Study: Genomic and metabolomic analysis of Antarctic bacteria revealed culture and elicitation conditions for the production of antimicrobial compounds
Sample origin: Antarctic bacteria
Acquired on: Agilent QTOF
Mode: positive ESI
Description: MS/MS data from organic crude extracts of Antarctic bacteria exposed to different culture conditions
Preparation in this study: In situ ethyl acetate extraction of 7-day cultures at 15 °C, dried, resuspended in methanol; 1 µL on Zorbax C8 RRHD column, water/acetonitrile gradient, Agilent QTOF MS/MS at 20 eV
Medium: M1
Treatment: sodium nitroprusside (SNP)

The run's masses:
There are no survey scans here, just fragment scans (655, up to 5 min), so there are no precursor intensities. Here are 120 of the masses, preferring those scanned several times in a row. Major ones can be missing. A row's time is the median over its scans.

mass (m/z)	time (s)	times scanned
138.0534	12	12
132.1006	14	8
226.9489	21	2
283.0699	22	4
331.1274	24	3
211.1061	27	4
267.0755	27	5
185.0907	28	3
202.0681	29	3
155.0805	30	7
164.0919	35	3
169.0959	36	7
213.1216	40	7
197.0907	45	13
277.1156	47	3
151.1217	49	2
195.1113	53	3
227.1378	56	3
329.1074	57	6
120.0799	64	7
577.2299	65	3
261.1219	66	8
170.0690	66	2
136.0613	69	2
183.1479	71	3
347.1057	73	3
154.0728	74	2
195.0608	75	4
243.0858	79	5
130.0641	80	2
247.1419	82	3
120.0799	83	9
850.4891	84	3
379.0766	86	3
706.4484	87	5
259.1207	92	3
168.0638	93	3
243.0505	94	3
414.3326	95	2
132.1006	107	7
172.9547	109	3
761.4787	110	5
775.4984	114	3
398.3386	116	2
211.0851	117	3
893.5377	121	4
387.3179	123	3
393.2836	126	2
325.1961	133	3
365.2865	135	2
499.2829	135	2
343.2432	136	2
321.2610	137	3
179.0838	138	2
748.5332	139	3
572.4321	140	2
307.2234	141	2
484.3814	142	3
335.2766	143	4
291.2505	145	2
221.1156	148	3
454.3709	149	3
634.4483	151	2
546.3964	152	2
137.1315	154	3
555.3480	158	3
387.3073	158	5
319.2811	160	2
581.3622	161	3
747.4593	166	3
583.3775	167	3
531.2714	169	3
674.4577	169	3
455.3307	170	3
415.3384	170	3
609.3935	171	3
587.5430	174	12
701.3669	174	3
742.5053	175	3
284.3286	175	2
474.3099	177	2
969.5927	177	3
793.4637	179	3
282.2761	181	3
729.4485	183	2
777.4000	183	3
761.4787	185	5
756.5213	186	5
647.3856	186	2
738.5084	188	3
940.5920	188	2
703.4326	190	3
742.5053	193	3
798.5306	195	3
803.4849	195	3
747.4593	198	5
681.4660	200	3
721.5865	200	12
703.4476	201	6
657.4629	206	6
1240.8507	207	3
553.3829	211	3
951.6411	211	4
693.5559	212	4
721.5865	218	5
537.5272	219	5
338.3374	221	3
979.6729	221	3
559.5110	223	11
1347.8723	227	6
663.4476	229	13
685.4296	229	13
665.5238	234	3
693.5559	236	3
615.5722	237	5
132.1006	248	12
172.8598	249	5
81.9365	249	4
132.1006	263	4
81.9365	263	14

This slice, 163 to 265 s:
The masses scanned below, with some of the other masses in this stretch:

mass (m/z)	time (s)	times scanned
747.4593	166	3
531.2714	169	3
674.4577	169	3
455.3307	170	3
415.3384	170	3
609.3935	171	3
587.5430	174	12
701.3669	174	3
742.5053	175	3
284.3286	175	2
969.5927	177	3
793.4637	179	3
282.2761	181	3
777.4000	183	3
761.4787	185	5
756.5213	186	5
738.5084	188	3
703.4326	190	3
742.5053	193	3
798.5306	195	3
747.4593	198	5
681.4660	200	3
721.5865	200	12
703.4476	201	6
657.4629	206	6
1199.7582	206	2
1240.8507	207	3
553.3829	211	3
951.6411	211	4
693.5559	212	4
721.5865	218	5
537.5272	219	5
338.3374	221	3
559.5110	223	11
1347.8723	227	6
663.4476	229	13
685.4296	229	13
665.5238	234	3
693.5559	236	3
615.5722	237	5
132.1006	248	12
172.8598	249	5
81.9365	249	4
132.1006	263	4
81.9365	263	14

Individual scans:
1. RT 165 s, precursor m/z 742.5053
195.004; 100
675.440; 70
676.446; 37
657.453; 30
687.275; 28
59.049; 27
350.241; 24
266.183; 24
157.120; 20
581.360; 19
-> Best ion formula, uncertain: C40H72NO11+. This scan alone may not settle the call. Confidence 0.80.
Peak formulas, by exact mass: 676.446 C38H62NO9+ | 675.440 C39H63O9+ | 657.453 C36H65O10+ | 157.120 C9H17O2+ | 59.049 C3H7O+

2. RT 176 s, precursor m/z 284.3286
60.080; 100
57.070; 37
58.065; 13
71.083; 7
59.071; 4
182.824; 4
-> C19H42N+; most likely C19H42N as [M]+. No structure assigned. Confidence 0.99. Class: Organonitrogen compounds.
Peak formulas, by exact mass: 60.080 C3H10N+ | 58.065 C3H8N+ | 57.070 C4H9+
Candidates for C19H42N [M]+, with the chance of each: cetrimonium, CCCCCCCCCCCCCCCC[N+](C)(C)C (17%) | something else (83%)

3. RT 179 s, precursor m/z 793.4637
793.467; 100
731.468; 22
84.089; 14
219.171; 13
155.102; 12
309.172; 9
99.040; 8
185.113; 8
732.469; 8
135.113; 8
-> Unknown.

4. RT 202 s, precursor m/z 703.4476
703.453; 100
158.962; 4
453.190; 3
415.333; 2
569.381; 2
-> Best ion formula, uncertain: C42H64NaO7+. This scan alone may not settle the call.

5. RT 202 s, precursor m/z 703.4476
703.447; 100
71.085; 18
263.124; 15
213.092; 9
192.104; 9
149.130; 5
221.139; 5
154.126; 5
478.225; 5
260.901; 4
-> C42H64NaO7+; most likely C42H64O7 as [M+Na]+. No structure assigned. This scan alone may not settle the call. Confidence 0.76.
Peak formulas, by exact mass: 703.447 C42H64NaO7+ precursor | 213.092 C14H13O2+ | 71.085 C5H11+
Candidates for C42H64O7 [M+Na]+, with the chance of each: CCCCCCCCCCCCCCCCCC(=O)OCC(O)C1OC(c2ccc(C)c(C)c2)OC2COC(c3ccc(C)c(C)c3)OC21 (35%) | something else (65%)

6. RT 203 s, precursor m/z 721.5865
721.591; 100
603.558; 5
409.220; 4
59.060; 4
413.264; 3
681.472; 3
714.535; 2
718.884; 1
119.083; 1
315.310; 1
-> Best ion formula, uncertain: C51H77O2+. This scan alone may not settle the call.

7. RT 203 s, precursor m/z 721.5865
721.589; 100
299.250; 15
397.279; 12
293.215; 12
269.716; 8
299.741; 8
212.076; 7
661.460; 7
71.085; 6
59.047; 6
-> Best ion formula, uncertain: C51H77O2+. This scan alone may not settle the call.

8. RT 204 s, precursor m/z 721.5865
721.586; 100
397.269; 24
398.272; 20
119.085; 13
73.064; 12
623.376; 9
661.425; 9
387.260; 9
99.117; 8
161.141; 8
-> Best ion formula, uncertain: C51H77O2+. This scan alone may not settle the call.

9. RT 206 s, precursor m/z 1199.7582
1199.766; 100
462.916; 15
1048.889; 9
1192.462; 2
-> Best ion formula, uncertain: C73H108NaO12+. This scan alone may not settle the call.

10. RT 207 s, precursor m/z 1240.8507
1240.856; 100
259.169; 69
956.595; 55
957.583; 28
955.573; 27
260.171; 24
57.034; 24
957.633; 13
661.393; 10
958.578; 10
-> By mass alone: 57.034 C3H5O+.

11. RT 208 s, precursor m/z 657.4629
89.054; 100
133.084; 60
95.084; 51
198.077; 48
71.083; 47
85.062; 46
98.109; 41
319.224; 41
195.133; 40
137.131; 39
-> Unknown.

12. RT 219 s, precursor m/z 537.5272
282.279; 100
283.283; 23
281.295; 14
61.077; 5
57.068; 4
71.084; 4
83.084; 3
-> Ion formula C34H69N2O2+; adduct and structure open. Confidence 1.00.
Peak formulas, by exact mass: 282.279 C18H36NO+ | 281.295 C18H37N2+ | 61.077 C2H9N2+

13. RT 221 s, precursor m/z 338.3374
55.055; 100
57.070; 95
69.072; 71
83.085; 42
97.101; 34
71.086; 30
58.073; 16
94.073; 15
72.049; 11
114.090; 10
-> Ion formula C22H44NO+; adduct and structure open. Confidence 1.00. Class: Fatty Acyls.
Peak formulas, by exact mass: 114.090 C6H12NO+ | 97.101 C7H13+ | 83.085 C6H11+ | 71.086 C5H11+ | 57.070 C4H9+ | 55.055 C4H7+

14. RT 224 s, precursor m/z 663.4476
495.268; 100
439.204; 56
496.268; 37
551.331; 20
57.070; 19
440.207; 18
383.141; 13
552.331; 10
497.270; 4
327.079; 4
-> Tentative: Tris(2,4-di-tert-butylphenyl)phosphate (C42H63O4P, [M+H]+), CC(C)(C)c1ccc(OP(=O)(Oc2ccc(C(C)(C)C)cc2C(C)(C)C)Oc2ccc(C(C)(C)C)cc2C(C)(C)C)c(C(C)(C)C)c1, or a close isomer.
Peak formulas, by exact mass: 551.331 C34H48O4P+ | 495.268 C30H40O4P+ | 439.204 C26H32O4P+ | 383.141 C22H24O4P+

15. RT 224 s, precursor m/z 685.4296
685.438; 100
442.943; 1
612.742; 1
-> Comes out with scan 14, and together they fit one molecule, C42H63O4P, as [M+H]+ there and [M+Na]+ here. So this ion is probably C42H63NaO4P+.

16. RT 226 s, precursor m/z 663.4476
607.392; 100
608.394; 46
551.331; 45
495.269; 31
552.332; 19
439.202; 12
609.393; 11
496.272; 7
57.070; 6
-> [M+H]+ of Tris(2,4-di-tert-butylphenyl)phosphate (C42H63O4P); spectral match. CC(C)(C)c1ccc(OP(=O)(Oc2ccc(C(C)(C)C)cc2C(C)(C)C)Oc2ccc(C(C)(C)C)cc2C(C)(C)C)c(C(C)(C)C)c1. (Organic phosphoric acids and derivatives).
Peak formulas, by exact mass: 607.392 C38H56O4P+ | 551.331 C34H48O4P+ | 495.269 C30H40O4P+ | 439.202 C26H32O4P+

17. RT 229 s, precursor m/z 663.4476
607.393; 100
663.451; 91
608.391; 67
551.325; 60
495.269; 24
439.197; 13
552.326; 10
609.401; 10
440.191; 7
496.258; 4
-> Level 3: C42H63O4P | [M+H]+ | Tris(2,4-di-tert-butylphenyl)phosphate or isomer | CC(C)(C)c1ccc(OP(=O)(Oc2ccc(C(C)(C)C)cc2C(C)(C)C)Oc2ccc(C(C)(C)C)cc2C(C)(C)C)c(C(C)(C)C)c1.
Peak formulas, by exact mass: 663.451 C42H64O4P+ precursor | 609.401 C38H58O4P+ | 607.393 C38H56O4P+ | 551.325 C34H48O4P+ | 495.269 C30H40O4P+

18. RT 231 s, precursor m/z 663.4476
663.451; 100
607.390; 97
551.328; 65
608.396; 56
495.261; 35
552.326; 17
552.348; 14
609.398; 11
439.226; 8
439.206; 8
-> Tentative: Tris(2,4-di-tert-butylphenyl)phosphate (C42H63O4P, [M+H]+), CC(C)(C)c1ccc(OP(=O)(Oc2ccc(C(C)(C)C)cc2C(C)(C)C)Oc2ccc(C(C)(C)C)cc2C(C)(C)C)c(C(C)(C)C)c1, or a close isomer. Belongs to Organic acids and derivatives > Organic phosphoric acids and derivatives.
Peak formulas, by exact mass: 663.451 C42H64O4P+ precursor | 607.390 C38H56O4P+ | 551.328 C34H48O4P+ | 439.206 C26H32O4P+

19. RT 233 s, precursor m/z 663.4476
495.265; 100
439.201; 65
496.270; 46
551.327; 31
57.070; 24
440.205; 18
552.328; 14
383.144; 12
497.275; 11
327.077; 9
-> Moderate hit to Tris(2,4-di-tert-butylphenyl)phosphate, CC(C)(C)c1ccc(OP(=O)(Oc2ccc(C(C)(C)C)cc2C(C)(C)C)Oc2ccc(C(C)(C)C)cc2C(C)(C)C)c(C(C)(C)C)c1; C42H63O4P as [M+H]+. The formula is firmer than the structure.
Peak formulas, by exact mass: 551.327 C34H48O4P+ | 495.265 C30H40O4P+ | 439.201 C26H32O4P+

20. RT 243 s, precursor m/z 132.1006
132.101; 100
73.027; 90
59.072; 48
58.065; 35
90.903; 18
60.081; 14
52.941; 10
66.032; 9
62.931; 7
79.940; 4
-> Ion formula C6H14NO2+; adduct and structure open. Confidence 1.00.
Peak formulas, by exact mass: 132.101 C6H14NO2+ precursor | 73.027 C3H5O2+ | 60.081 C3H10N+ | 58.065 C3H8N+
Candidates for C6H13NO2 [M+H]+, with the chance of each: Beta-alanine betaine, C[N+](C)(C)CCC(=O)[O-] (51%) | something else (49%)

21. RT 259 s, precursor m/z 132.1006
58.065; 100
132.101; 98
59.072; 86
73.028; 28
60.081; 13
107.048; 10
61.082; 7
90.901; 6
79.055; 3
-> Ion formula C6H14NO2+; adduct and structure open. Confidence 1.00. Class: Organonitrogen compounds.
Peak formulas, by exact mass: 132.101 C6H14NO2+ precursor | 73.028 C3H5O2+ | 60.081 C3H10N+ | 58.065 C3H8N+
Candidates for C6H13NO2 [M+H]+, with the chance of each: Beta-alanine betaine, C[N+](C)(C)CCC(=O)[O-] (52%) | something else (48%)

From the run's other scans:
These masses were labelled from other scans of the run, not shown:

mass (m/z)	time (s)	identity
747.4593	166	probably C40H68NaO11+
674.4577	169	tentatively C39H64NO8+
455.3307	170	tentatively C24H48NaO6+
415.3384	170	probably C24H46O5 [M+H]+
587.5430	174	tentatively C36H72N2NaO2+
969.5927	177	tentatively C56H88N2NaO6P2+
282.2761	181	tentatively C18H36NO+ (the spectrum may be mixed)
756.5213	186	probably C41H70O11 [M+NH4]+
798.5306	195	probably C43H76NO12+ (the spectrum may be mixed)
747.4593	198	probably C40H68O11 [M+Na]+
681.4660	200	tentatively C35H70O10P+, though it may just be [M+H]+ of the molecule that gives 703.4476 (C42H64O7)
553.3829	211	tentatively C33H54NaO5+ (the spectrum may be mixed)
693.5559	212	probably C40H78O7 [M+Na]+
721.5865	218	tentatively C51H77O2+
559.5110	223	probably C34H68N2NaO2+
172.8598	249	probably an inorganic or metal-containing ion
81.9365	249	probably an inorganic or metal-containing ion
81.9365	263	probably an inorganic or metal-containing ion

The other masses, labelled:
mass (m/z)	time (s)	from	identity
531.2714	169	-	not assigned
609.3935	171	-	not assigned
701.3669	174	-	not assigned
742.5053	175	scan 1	tentatively C40H72NO11+
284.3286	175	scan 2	probably C19H42N [M]+
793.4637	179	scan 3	not assigned
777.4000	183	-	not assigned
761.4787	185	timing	probably [M+Na]+ of the molecule that gives 756.5213 (C41H70O11)
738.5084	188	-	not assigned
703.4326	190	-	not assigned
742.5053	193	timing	probably [M+NH4]+ of the molecule that gives 747.4593 (C40H68O11)
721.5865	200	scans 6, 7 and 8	tentatively C51H77O2+
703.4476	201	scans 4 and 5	probably C42H64O7 [M+Na]+
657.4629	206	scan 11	not assigned
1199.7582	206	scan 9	tentatively C73H108NaO12+
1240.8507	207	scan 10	not assigned
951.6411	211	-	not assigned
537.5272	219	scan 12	C34H69N2O2+
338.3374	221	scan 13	C22H44NO+
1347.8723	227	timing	probably [2M+Na]+ of the molecule that gives 663.4476 (putatively Tris(2,4-di-tert-butylphenyl)phosphate), usually a lab contaminant
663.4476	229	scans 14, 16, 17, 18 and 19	putatively Tris(2,4-di-tert-butylphenyl)phosphate, C42H63O4P [M+H]+, usually a lab contaminant
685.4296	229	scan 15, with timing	probably [M+Na]+ of the molecule that gives 663.4476 (putatively Tris(2,4-di-tert-butylphenyl)phosphate), usually a lab contaminant
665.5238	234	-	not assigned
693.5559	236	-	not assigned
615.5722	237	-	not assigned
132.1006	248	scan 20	C6H14NO2+
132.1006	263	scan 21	C6H14NO2+

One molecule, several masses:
- At 186 s, 2 masses probably come from one molecule, C41H70O11: 756.5213 [M+NH4]+ and 761.4787 [M+Na]+.
- At 198 s, 2 masses probably come from one molecule, C40H68O11: 747.4593 [M+Na]+ and 742.5053 [M+NH4]+.
- At 229 s, 3 masses probably come from one molecule, putatively Tris(2,4-di-tert-butylphenyl)phosphate (C42H63O4P), usually a lab contaminant: 663.4476 [M+H]+, 685.4296 [M+Na]+ and 1347.8723 [2M+Na]+.